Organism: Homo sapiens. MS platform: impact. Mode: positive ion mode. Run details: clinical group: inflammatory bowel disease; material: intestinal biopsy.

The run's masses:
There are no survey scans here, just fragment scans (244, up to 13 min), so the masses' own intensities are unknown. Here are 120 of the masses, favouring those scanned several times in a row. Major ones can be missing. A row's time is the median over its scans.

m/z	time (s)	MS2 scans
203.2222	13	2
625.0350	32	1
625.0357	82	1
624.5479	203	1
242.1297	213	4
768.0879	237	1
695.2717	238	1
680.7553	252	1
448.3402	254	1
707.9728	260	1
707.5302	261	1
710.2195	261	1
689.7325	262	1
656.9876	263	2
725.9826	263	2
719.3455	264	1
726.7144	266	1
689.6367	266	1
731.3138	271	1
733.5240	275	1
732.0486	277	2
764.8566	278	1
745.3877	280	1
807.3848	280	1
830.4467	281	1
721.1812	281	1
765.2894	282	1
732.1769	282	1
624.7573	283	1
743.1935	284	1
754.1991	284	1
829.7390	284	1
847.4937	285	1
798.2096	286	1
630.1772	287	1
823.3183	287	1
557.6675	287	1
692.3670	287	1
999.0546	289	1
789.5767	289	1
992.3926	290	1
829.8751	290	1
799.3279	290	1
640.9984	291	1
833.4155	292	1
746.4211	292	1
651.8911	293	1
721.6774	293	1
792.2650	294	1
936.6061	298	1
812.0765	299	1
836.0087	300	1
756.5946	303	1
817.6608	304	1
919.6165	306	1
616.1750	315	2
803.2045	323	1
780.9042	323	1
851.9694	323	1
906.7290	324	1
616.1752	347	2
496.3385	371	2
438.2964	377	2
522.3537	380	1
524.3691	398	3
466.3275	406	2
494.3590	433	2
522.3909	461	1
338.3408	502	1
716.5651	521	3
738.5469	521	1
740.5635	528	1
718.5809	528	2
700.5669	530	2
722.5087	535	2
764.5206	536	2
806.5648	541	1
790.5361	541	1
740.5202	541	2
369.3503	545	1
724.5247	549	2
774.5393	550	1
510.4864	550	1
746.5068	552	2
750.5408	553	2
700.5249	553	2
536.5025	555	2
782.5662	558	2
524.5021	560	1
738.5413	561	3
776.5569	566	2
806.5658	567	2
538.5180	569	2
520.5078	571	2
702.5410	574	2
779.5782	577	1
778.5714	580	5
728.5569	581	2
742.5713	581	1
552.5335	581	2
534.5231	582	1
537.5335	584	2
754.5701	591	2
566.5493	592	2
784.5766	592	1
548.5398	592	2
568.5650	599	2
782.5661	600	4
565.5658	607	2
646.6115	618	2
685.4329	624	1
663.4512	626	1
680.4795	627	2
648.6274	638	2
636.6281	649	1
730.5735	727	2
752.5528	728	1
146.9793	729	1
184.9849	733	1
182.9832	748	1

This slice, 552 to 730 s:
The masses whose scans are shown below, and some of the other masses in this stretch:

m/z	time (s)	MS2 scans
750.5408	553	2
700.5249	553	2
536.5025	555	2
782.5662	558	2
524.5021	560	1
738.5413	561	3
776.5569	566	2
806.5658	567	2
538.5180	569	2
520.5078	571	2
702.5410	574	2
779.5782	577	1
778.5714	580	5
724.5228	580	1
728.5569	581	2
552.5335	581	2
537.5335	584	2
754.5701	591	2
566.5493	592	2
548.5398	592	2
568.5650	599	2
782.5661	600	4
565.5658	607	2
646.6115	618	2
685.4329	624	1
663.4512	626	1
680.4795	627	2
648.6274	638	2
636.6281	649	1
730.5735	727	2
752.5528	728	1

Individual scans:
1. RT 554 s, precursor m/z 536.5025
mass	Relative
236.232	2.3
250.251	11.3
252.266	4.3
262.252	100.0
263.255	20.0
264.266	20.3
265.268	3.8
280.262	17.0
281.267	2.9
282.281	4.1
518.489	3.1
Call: A weak lead: Cer 34:2;O2, C34H65NO3, [M+H]+. (p = 0.54).
Assigned peaks:
  250.251 C17H32N+
  262.252 C18H32N+
  280.262 C18H34NO+

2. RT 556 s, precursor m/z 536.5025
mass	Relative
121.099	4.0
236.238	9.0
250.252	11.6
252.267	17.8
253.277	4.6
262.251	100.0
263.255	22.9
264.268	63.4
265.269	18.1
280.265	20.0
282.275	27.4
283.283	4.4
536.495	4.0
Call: Ion formula probably C34H66NO3+. This ion alone may not settle the call. (p = 0.82).
Assigned peaks:
  250.252 C17H32N+
  252.267 C17H34N+
  262.251 C18H32N+
  264.268 C18H34N+

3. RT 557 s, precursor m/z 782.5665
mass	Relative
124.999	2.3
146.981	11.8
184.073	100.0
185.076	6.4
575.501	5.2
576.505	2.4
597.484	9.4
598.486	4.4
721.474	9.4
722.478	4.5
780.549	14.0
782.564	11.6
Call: Ion formula probably C44H81NO8P+. (p = 0.70). Likely class: Glycerophospholipids.
Assigned peaks:
  184.073 C5H15NO4P+
  575.501 C37H67O4+
  782.564 C44H81NO8P+ precursor

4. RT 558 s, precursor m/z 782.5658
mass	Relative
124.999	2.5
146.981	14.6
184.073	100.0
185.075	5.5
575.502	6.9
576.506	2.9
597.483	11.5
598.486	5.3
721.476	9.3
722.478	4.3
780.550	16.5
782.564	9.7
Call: Ion formula probably C44H81NO8P+. (p = 0.70).
Assigned peaks:
  184.073 C5H15NO4P+
  575.502 C37H67O4+
  782.564 C44H81NO8P+ precursor

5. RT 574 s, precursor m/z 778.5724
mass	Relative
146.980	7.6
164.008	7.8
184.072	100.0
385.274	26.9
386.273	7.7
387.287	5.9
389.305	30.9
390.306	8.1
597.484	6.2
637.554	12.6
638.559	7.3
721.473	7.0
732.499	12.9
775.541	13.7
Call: Ion formula probably C45H81NO7P+. (p = 0.69).
Assigned peaks:
  184.072 C5H15NO4P+
  385.274 C25H37O3+
  387.287 C25H39O3+
  389.305 C25H41O3+
  637.554 C43H73O3+ (C2H8NO4P lost)
  638.559 C39H77NO3P+ (C6H4O4 lost)

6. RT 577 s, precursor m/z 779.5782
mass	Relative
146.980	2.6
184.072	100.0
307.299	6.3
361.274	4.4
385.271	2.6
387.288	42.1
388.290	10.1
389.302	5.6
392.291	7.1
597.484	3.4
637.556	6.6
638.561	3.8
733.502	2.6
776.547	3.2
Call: Ion formula probably C45H81NO7P+.

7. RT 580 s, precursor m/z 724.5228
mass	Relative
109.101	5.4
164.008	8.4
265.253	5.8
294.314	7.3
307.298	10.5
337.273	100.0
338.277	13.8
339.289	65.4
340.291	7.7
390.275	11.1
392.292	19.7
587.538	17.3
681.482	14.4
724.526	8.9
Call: A weak lead: PE O-34:2, C39H76NO7P, [M+Na]+. This ion alone may not settle the call. (p = 0.65).
Assigned peaks:
  109.101 C8H13+
  164.008 C2H8NNaO4P+
  294.314 C20H40N+
  337.273 C21H37O3+
  339.289 C21H39O3+
  681.482 C37H71NaO7P+ (C2H5N lost)
  724.526 C39H76NNaO7P+ precursor

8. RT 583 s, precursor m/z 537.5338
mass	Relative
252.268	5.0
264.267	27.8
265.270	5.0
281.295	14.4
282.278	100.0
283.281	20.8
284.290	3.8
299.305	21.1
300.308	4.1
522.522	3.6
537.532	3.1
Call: Ion formula probably C34H69N2O2+. (p = 0.63).
Assigned peaks:
  252.268 C17H34N+
  264.267 C18H34N+
  281.295 C18H37N2+
  282.278 C18H36NO+
  299.305 C18H39N2O+
  537.532 C34H69N2O2+ precursor
Chance of each structure for C34H68N2O2 [M+H]+:
  N-[2-(hexadecanoylamino)ethyl]hexadecanamide, CCCCCCCCCCCCCCCC(=O)NCCNC(=O)CCCCCCCCCCCCCCC, p=0.33
  N-(2-aminoethyl)-N-hexadecanoylhexadecanamide, CCCCCCCCCCCCCCCC(=O)N(CCN)C(=O)CCCCCCCCCCCCCCC, p=0.04
  other, p=0.63

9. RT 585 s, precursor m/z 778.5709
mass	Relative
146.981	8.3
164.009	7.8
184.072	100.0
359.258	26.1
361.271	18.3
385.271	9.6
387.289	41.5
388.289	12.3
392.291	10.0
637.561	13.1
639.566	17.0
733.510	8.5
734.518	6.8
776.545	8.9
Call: Ion formula probably C45H81NO7P+. (p = 0.89).
Assigned peaks:
  184.072 C5H15NO4P+
  359.258 C23H35O3+
  361.271 C23H37O3+
  387.289 C25H39O3+
  392.291 C20H43NO4P+
  639.566 C43H75O3+ (C2H6NO4P lost)

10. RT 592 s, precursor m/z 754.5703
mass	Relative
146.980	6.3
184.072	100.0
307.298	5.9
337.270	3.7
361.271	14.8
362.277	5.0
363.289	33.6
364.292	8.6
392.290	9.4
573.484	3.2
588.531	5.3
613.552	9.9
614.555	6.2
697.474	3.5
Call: Ion formula probably C43H81NO7P+. (p = 0.72).
Assigned peaks:
  184.072 C5H15NO4P+
  307.298 C21H39O+
  361.271 C23H37O3+
  363.289 C23H39O3+
  392.290 C20H43NO4P+
  588.531 C38H70NO3+ (C5H11O4P lost)
  613.552 C41H73O3+ (C2H8NO4P lost)

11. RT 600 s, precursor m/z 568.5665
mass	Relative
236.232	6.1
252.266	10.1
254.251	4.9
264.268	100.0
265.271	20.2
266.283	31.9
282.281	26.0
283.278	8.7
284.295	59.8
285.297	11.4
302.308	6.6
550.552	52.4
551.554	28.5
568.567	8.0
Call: Likely the lipid Cer 36:0;O2 (C36H73NO3, [M+H]+). This scan alone may not settle the call. (p = 0.81).
Assigned peaks:
  264.268 C18H34N+
  266.283 C18H36N+
  284.295 C18H38NO+
  550.552 C36H72NO2+ (H2O lost)
  568.567 C36H74NO3+ precursor

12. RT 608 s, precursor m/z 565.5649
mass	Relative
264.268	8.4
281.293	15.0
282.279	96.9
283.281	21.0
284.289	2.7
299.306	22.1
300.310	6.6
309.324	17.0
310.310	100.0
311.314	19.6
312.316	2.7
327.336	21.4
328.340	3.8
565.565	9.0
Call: Likely N-[2-(hexadecanoylamino)ethyl]octadecanamide, CCCCCCCCCCCCCCCCCC(=O)NCCNC(=O)CCCCCCCCCCCCCCC or a close isomer (C36H72N2O2, [M+H]+). (p = 0.73).
Assigned peaks:
  264.268 C18H34N+
  281.293 C18H37N2+
  282.279 C18H36NO+
  309.324 C20H41N2+
  310.310 C20H40NO+
  327.336 C20H43N2O+
  565.565 C36H73N2O2+ precursor

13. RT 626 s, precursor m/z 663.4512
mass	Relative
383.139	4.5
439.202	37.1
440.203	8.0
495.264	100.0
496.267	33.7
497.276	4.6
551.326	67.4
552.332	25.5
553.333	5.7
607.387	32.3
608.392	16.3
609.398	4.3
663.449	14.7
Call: Neutral formula C42H63O4P ([M+H]+); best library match Tris(2,4-di-tert-butylphenyl)phosphate, SMILES CC(C)(C)c1ccc(OP(=O)(Oc2ccc(C(C)(C)C)cc2C(C)(C)C)Oc2ccc(C(C)(C)C)cc2C(C)(C)C)c(C(C)(C)C)c1.
Assigned peaks:
  383.139 C22H24O4P+
  439.202 C26H32O4P+
  495.264 C30H40O4P+ (C12H24 lost)
  551.326 C34H48O4P+ (C8H16 lost)
  607.387 C38H56O4P+ (C4H8 lost)
  663.449 C42H64O4P+ precursor

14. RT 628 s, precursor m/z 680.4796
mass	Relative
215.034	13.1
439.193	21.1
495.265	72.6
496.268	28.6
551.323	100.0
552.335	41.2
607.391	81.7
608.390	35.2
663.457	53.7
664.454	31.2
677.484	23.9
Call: Elutes with scan 13, and the two masses fit one molecule, C42H63O4P, as [M+H]+ there and [M+NH4]+ here. The ion is then C42H67NO4P+.

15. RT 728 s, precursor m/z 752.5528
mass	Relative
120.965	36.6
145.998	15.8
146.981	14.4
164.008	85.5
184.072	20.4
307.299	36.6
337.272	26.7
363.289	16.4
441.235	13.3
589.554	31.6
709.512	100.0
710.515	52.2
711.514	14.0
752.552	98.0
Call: Ion formula probably C41H80NNaO7P+. (p = 0.69).
Assigned peaks:
  145.998 C2H6NNaO3P+
  146.981 C2H5NaO4P+
  164.008 C2H8NNaO4P+
  307.299 C21H39O+
  363.289 C23H39O3+
  441.235 C21H39NaO6P+
  709.512 C39H75NaO7P+ (C2H5N lost)
  752.552 C41H80NNaO7P+ precursor

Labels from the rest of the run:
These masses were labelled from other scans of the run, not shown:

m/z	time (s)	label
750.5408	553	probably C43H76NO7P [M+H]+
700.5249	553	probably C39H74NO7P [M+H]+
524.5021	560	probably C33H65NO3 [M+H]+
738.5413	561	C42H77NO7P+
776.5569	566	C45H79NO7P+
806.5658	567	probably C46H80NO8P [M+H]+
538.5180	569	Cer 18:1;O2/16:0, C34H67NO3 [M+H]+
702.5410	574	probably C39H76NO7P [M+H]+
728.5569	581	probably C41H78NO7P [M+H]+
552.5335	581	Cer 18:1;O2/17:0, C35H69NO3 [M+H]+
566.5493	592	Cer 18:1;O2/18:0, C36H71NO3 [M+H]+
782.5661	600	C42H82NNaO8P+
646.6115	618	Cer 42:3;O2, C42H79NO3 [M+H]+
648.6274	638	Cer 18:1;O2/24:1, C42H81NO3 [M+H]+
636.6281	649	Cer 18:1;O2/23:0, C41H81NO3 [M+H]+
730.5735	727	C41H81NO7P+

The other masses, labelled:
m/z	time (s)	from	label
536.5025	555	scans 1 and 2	tentatively Cer 34:2;O2, C34H65NO3 [M+H]+
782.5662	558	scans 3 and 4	tentatively C44H81NO8P+
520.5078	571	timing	probably [M+H-H2O]+ of the molecule that gives 538.5180 (Cer 18:1;O2/16:0)
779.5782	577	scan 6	perhaps an isotope peak of C45H81NO7P+
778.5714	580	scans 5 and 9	tentatively C45H81NO7P+
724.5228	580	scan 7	tentatively PE O-34:2, C39H76NO7P [M+Na]+
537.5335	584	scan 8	tentatively C34H69N2O2+
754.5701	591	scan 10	tentatively C43H81NO7P+
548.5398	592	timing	probably [M+H-H2O]+ of the molecule that gives 566.5493 (Cer 18:1;O2/18:0)
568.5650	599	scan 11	likely Cer 36:0;O2, C36H73NO3 [M+H]+
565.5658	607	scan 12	likely N-[2-(hexadecanoylamino)ethyl]octadecanamide or an isomer, C36H72N2O2 [M+H]+, usually a lab contaminant
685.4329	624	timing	probably [M+Na]+ of the molecule that gives 663.4512 (putatively Tris(2,4-di-tert-butylphenyl)phosphate), usually a lab contaminant
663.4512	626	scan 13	putatively Tris(2,4-di-tert-butylphenyl)phosphate, C42H63O4P [M+H]+, usually a lab contaminant
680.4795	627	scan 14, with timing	probably [M+NH4]+ of the molecule that gives 663.4512 (putatively Tris(2,4-di-tert-butylphenyl)phosphate), usually a lab contaminant
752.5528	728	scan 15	tentatively C41H80NNaO7P+

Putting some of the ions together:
- At 569 s, 2 masses probably come from one molecule, Cer 18:1;O2/16:0 (C34H67NO3): 538.5180 [M+H]+ and 520.5078 [M+H-H2O]+.
- At 592 s, 2 masses probably come from one molecule, Cer 18:1;O2/18:0 (C36H71NO3): 566.5493 [M+H]+ and 548.5398 [M+H-H2O]+.
- At 626 s, 3 masses probably come from one molecule, putatively Tris(2,4-di-tert-butylphenyl)phosphate (C42H63O4P), usually a lab contaminant: 663.4512 [M+H]+, 685.4329 [M+Na]+ and 680.4795 [M+NH4]+.